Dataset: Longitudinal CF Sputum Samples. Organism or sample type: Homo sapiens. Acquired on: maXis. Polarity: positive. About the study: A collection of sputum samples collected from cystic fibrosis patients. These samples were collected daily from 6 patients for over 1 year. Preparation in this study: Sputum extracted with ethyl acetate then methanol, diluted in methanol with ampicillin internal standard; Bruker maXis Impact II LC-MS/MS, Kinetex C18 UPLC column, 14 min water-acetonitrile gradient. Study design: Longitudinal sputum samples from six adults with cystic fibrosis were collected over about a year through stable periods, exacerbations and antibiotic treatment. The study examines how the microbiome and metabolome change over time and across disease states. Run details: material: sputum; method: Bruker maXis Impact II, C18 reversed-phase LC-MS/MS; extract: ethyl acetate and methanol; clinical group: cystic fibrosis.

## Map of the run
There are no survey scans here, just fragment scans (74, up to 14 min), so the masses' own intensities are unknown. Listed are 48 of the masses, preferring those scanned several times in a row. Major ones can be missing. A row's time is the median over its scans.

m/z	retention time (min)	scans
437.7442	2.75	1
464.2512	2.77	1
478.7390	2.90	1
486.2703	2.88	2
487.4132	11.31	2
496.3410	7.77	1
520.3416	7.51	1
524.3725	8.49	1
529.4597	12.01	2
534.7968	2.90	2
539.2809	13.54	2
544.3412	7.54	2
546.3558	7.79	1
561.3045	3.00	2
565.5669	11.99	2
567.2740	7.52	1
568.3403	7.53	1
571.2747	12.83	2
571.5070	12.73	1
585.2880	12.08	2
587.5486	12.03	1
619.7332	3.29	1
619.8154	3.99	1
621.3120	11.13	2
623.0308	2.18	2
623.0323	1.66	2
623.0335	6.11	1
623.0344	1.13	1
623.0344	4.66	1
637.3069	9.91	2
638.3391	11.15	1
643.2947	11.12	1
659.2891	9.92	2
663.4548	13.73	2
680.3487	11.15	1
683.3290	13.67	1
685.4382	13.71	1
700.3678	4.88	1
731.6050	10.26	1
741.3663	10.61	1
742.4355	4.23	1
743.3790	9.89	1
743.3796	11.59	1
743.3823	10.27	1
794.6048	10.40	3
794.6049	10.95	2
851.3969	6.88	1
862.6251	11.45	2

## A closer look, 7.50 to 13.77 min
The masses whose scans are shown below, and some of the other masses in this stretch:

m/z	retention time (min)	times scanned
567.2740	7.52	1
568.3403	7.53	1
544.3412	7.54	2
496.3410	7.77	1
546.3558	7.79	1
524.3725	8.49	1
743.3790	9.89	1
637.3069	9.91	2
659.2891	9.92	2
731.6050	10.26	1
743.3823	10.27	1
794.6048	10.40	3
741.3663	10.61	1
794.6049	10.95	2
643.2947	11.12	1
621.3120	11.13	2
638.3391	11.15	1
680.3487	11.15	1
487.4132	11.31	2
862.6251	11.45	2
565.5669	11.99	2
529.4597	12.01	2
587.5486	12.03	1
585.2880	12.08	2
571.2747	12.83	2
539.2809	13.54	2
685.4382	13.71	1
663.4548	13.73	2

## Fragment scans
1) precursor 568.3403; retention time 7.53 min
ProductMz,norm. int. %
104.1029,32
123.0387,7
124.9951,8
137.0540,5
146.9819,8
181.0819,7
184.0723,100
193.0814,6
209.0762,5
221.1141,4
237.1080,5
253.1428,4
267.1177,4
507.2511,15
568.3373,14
Probably LPC 22:6, C30H50NO7P, as [M+H]+.
Peak assignments:
  184.0723: C5H15NO4P+
  253.1428: C14H21O4+
  267.1177: C21H15+
  568.3373: C30H51NO7P+ precursor

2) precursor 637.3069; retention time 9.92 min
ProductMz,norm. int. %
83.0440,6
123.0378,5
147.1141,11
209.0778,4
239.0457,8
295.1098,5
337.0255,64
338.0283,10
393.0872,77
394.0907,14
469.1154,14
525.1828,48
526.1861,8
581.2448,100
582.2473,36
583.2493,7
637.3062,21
Best ion formula, uncertain: C33H51O8P2+.
Candidates for C33H50O8P2 [M+H]+, with the chance of each:
  44% CC(C)(C)c1ccc(OP2(=O)OCC3(CO2)COP(=O)(Oc2ccc(C(C)(C)C)cc2C(C)(C)C)OC3)c(C(C)(C)C)c1
  56% something else
Peak assignments:
  393.0872: C15H23O8P2+
  469.1154: C21H27O8P2+
  525.1828: C25H35O8P2+
  581.2448: C29H43O8P2+ loss of C4H8
  637.3062: C33H51O8P2+ precursor

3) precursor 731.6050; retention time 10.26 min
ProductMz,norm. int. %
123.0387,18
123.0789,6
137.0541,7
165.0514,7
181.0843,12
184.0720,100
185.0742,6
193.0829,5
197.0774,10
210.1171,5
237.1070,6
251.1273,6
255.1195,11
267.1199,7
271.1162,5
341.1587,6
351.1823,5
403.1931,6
SM 36:1;O2, C41H83N2O6P, [M+H]+; sphingomyelin by its class-specific fragments. Sum composition; the individual chains are not resolved.
Peak assignments:
  123.0789: C8H11O+
  184.0720: C5H15NO4P+

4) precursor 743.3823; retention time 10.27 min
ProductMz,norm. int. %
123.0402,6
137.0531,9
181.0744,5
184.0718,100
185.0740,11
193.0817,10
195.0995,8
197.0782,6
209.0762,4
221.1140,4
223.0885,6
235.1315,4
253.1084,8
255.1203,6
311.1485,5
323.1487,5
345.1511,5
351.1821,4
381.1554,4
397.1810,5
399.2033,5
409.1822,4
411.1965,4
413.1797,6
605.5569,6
No formula scored well. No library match.

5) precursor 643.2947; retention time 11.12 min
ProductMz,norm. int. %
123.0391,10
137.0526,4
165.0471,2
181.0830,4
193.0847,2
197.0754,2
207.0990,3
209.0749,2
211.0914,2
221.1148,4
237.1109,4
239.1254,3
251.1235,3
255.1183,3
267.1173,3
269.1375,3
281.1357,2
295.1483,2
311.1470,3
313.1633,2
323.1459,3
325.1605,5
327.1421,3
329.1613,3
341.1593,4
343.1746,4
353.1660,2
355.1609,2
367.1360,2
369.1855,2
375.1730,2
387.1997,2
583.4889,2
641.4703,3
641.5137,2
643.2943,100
Composition C33H50NaO7P2+; not identified further. Another ion of the same compound would help confirm this.

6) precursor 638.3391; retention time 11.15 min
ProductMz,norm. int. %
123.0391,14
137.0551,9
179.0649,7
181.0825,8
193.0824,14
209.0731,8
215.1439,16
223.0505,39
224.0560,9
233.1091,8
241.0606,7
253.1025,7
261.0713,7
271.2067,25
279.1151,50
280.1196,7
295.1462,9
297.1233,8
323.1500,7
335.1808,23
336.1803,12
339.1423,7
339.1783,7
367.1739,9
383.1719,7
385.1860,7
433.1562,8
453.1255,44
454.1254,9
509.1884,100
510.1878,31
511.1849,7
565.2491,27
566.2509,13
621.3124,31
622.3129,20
Ion C33H54NO7P2+, likely [M+NH4]+ of C33H50O7P2; structure open.
Candidates for C33H50O7P2 [M+NH4]+, with the chance of each:
  54% CC(C)(C)c1ccc(OP2OCC3(CO2)COP(=O)(Oc2ccc(C(C)(C)C)cc2C(C)(C)C)OC3)c(C(C)(C)C)c1
  46% something else
Peak assignments:
  215.1439: C15H19O+
  241.0606: C11H14O4P+
  253.1025: C20H13+
  271.2067: C19H27O+
  297.1233: C15H22O4P+
  335.1808: C26H23+
  383.1719: C16H33O6P2+
  453.1255: C21H27O7P2+
  509.1884: C25H35O7P2+
  565.2491: C29H43O7P2+ loss of C4H11N
  621.3124: C33H51O7P2+ loss of NH3

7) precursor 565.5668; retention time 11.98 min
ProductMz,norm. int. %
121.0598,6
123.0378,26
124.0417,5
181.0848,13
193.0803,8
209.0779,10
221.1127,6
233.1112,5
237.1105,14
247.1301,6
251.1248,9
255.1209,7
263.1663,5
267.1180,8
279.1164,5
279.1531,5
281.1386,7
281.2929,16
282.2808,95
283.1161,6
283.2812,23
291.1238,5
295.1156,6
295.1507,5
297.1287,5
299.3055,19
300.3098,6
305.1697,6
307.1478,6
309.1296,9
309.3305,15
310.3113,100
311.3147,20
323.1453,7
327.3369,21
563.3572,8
Best ion formula, uncertain: C36H73N2O2+.
Candidates for C36H72N2O2 [M+H]+, with the chance of each:
  36% N-[2-(hexadecanoylamino)ethyl]octadecanamide, CCCCCCCCCCCCCCCCCC(=O)NCCNC(=O)CCCCCCCCCCCCCCC
  5% N-[4-(hexadecanoylamino)butyl]hexadecanamide, CCCCCCCCCCCCCCCC(=O)NCCCCNC(=O)CCCCCCCCCCCCCCC
  59% something else
Peak assignments:
  281.2929: C18H37N2+
  282.2808: C18H36NO+
  299.3055: C18H39N2O+
  310.3113: C20H40NO+
  327.3369: C20H43N2O+

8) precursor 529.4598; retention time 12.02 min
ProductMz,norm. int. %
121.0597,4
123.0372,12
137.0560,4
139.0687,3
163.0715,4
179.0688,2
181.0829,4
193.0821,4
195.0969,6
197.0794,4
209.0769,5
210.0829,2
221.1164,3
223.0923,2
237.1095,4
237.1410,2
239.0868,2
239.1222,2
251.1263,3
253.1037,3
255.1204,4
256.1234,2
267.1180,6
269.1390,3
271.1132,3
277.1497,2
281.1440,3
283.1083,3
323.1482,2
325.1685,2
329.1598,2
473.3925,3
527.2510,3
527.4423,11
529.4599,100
Best ion formula, uncertain: C33H62NaO3+. Another ion of the same compound would help confirm this.

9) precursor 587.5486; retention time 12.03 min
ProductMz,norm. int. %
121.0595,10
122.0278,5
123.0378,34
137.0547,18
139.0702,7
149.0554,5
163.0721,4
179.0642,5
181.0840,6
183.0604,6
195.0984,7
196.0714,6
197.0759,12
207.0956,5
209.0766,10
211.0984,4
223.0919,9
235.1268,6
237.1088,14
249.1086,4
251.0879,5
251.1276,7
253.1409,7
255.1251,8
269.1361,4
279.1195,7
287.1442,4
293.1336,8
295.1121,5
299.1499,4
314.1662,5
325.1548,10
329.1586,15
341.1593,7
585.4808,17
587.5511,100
Best ion formula, uncertain: C36H72N2NaO2+. Another ion of the same compound would help confirm this.

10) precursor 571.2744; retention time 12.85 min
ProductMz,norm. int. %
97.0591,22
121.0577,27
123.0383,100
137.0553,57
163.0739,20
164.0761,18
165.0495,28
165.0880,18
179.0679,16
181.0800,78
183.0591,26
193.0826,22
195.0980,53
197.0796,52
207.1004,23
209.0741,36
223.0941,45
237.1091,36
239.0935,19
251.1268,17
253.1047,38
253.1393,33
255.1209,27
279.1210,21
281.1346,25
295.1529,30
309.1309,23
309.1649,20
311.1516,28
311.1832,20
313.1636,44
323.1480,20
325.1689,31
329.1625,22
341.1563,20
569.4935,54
Best ion formula, uncertain: C34H39N2O6+. The call may need more than this one scan.
Peak assignments:
  137.0553: C3H9N2O4+
  163.0739: C10H11O2+
  165.0495: C4H9N2O5+
  165.0880: C5H13N2O4+
  183.0591: C4H11N2O6+
  193.0826: C6H13N2O5+
  195.0980: C6H15N2O5+
  197.0796: C10H13O4+
  207.1004: C12H15O3+
  223.0941: C12H15O4+
  251.1268: C14H19O4+
  253.1047: C13H17O5+
  253.1393: C9H21N2O6+
  255.1209: C13H19O5+
  279.1210: C15H19O5+
  295.1529: C16H23O5+
  309.1309: C16H21O6+
  309.1649: C24H21+
  311.1516: C22H19N2+
  311.1832: C17H27O5+
  313.1636: C16H25O6+
  323.1480: C17H23O6+
  325.1689: C23H21N2+
  329.1625: C22H21N2O+

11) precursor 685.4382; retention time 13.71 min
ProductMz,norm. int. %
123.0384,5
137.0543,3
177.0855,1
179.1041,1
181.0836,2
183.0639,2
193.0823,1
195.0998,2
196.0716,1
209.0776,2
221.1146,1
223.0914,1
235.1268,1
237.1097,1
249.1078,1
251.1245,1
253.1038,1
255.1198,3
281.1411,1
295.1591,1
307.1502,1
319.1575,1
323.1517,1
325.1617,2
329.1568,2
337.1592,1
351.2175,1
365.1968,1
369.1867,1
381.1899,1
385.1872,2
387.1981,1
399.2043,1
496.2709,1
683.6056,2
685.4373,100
Best ion formula, uncertain: C42H63NaO4P+. Another ion of the same compound would help confirm this.

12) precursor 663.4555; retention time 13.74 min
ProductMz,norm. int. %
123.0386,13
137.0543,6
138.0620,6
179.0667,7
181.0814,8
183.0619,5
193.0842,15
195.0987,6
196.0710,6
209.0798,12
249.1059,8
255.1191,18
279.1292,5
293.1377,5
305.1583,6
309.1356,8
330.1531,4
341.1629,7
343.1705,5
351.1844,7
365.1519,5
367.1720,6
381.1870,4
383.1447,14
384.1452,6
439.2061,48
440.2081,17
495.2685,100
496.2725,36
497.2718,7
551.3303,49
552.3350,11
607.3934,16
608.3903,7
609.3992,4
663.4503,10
Formula C42H63O4P, ion [M+H]+. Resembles Tris(2,4-di-tert-butylphenyl)phosphate (CC(C)(C)c1ccc(OP(=O)(Oc2ccc(C(C)(C)C)cc2C(C)(C)C)Oc2ccc(C(C)(C)C)cc2C(C)(C)C)c(C(C)(C)C)c1) but not peak for peak; possibly an isomer. Compound class: Organic acids and derivatives > Organic phosphoric acids and derivatives.
Peak assignments:
  439.2061: C26H32O4P+
  495.2685: C30H40O4P+
  551.3303: C34H48O4P+
  607.3934: C38H56O4P+ loss of C4H8
  663.4503: C42H64O4P+ precursor

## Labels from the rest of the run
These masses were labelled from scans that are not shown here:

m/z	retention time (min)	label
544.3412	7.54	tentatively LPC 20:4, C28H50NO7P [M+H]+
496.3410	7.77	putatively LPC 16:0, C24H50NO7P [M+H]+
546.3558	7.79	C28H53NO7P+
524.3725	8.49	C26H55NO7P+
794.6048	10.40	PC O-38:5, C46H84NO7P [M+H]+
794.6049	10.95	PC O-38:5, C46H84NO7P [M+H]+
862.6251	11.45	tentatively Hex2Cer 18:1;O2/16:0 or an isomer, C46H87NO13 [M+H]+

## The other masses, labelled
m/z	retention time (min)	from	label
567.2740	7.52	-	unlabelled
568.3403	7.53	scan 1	likely LPC 22:6, C30H50NO7P [M+H]+
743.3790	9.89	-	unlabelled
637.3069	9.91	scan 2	tentatively C33H51O8P2+
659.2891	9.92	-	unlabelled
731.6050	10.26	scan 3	SM 36:1;O2, C41H83N2O6P [M+H]+
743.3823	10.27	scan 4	unlabelled
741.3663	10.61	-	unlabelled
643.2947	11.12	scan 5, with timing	probably [M+Na]+ of the molecule that gives 638.3391 (C33H50O7P2)
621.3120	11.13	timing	probably [M+H]+ of the molecule that gives 638.3391 (C33H50O7P2)
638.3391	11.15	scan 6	probably C33H50O7P2 [M+NH4]+
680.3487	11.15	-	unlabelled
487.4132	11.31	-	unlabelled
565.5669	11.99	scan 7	tentatively C36H73N2O2+
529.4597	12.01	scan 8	tentatively C33H62NaO3+
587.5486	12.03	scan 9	tentatively C36H72N2NaO2+
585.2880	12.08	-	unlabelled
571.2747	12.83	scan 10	tentatively C34H39N2O6+
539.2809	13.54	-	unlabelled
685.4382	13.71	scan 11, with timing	probably [M+Na]+ of the molecule that gives 663.4548 (tentatively Tris(2,4-di-tert-butylphenyl)phosphate or an isomer), usually a lab contaminant
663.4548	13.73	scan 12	tentatively Tris(2,4-di-tert-butylphenyl)phosphate or an isomer, C42H63O4P [M+H]+, usually a lab contaminant

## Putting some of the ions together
- At 11.15 min, 3 masses probably come from one molecule, C33H50O7P2: 638.3391 [M+NH4]+, 621.3120 [M+H]+ and 643.2947 [M+Na]+.
- At 13.73 min, 2 masses probably come from one molecule, tentatively Tris(2,4-di-tert-butylphenyl)phosphate or an isomer (C42H63O4P), usually a lab contaminant: 663.4548 [M+H]+ and 685.4382 [M+Na]+.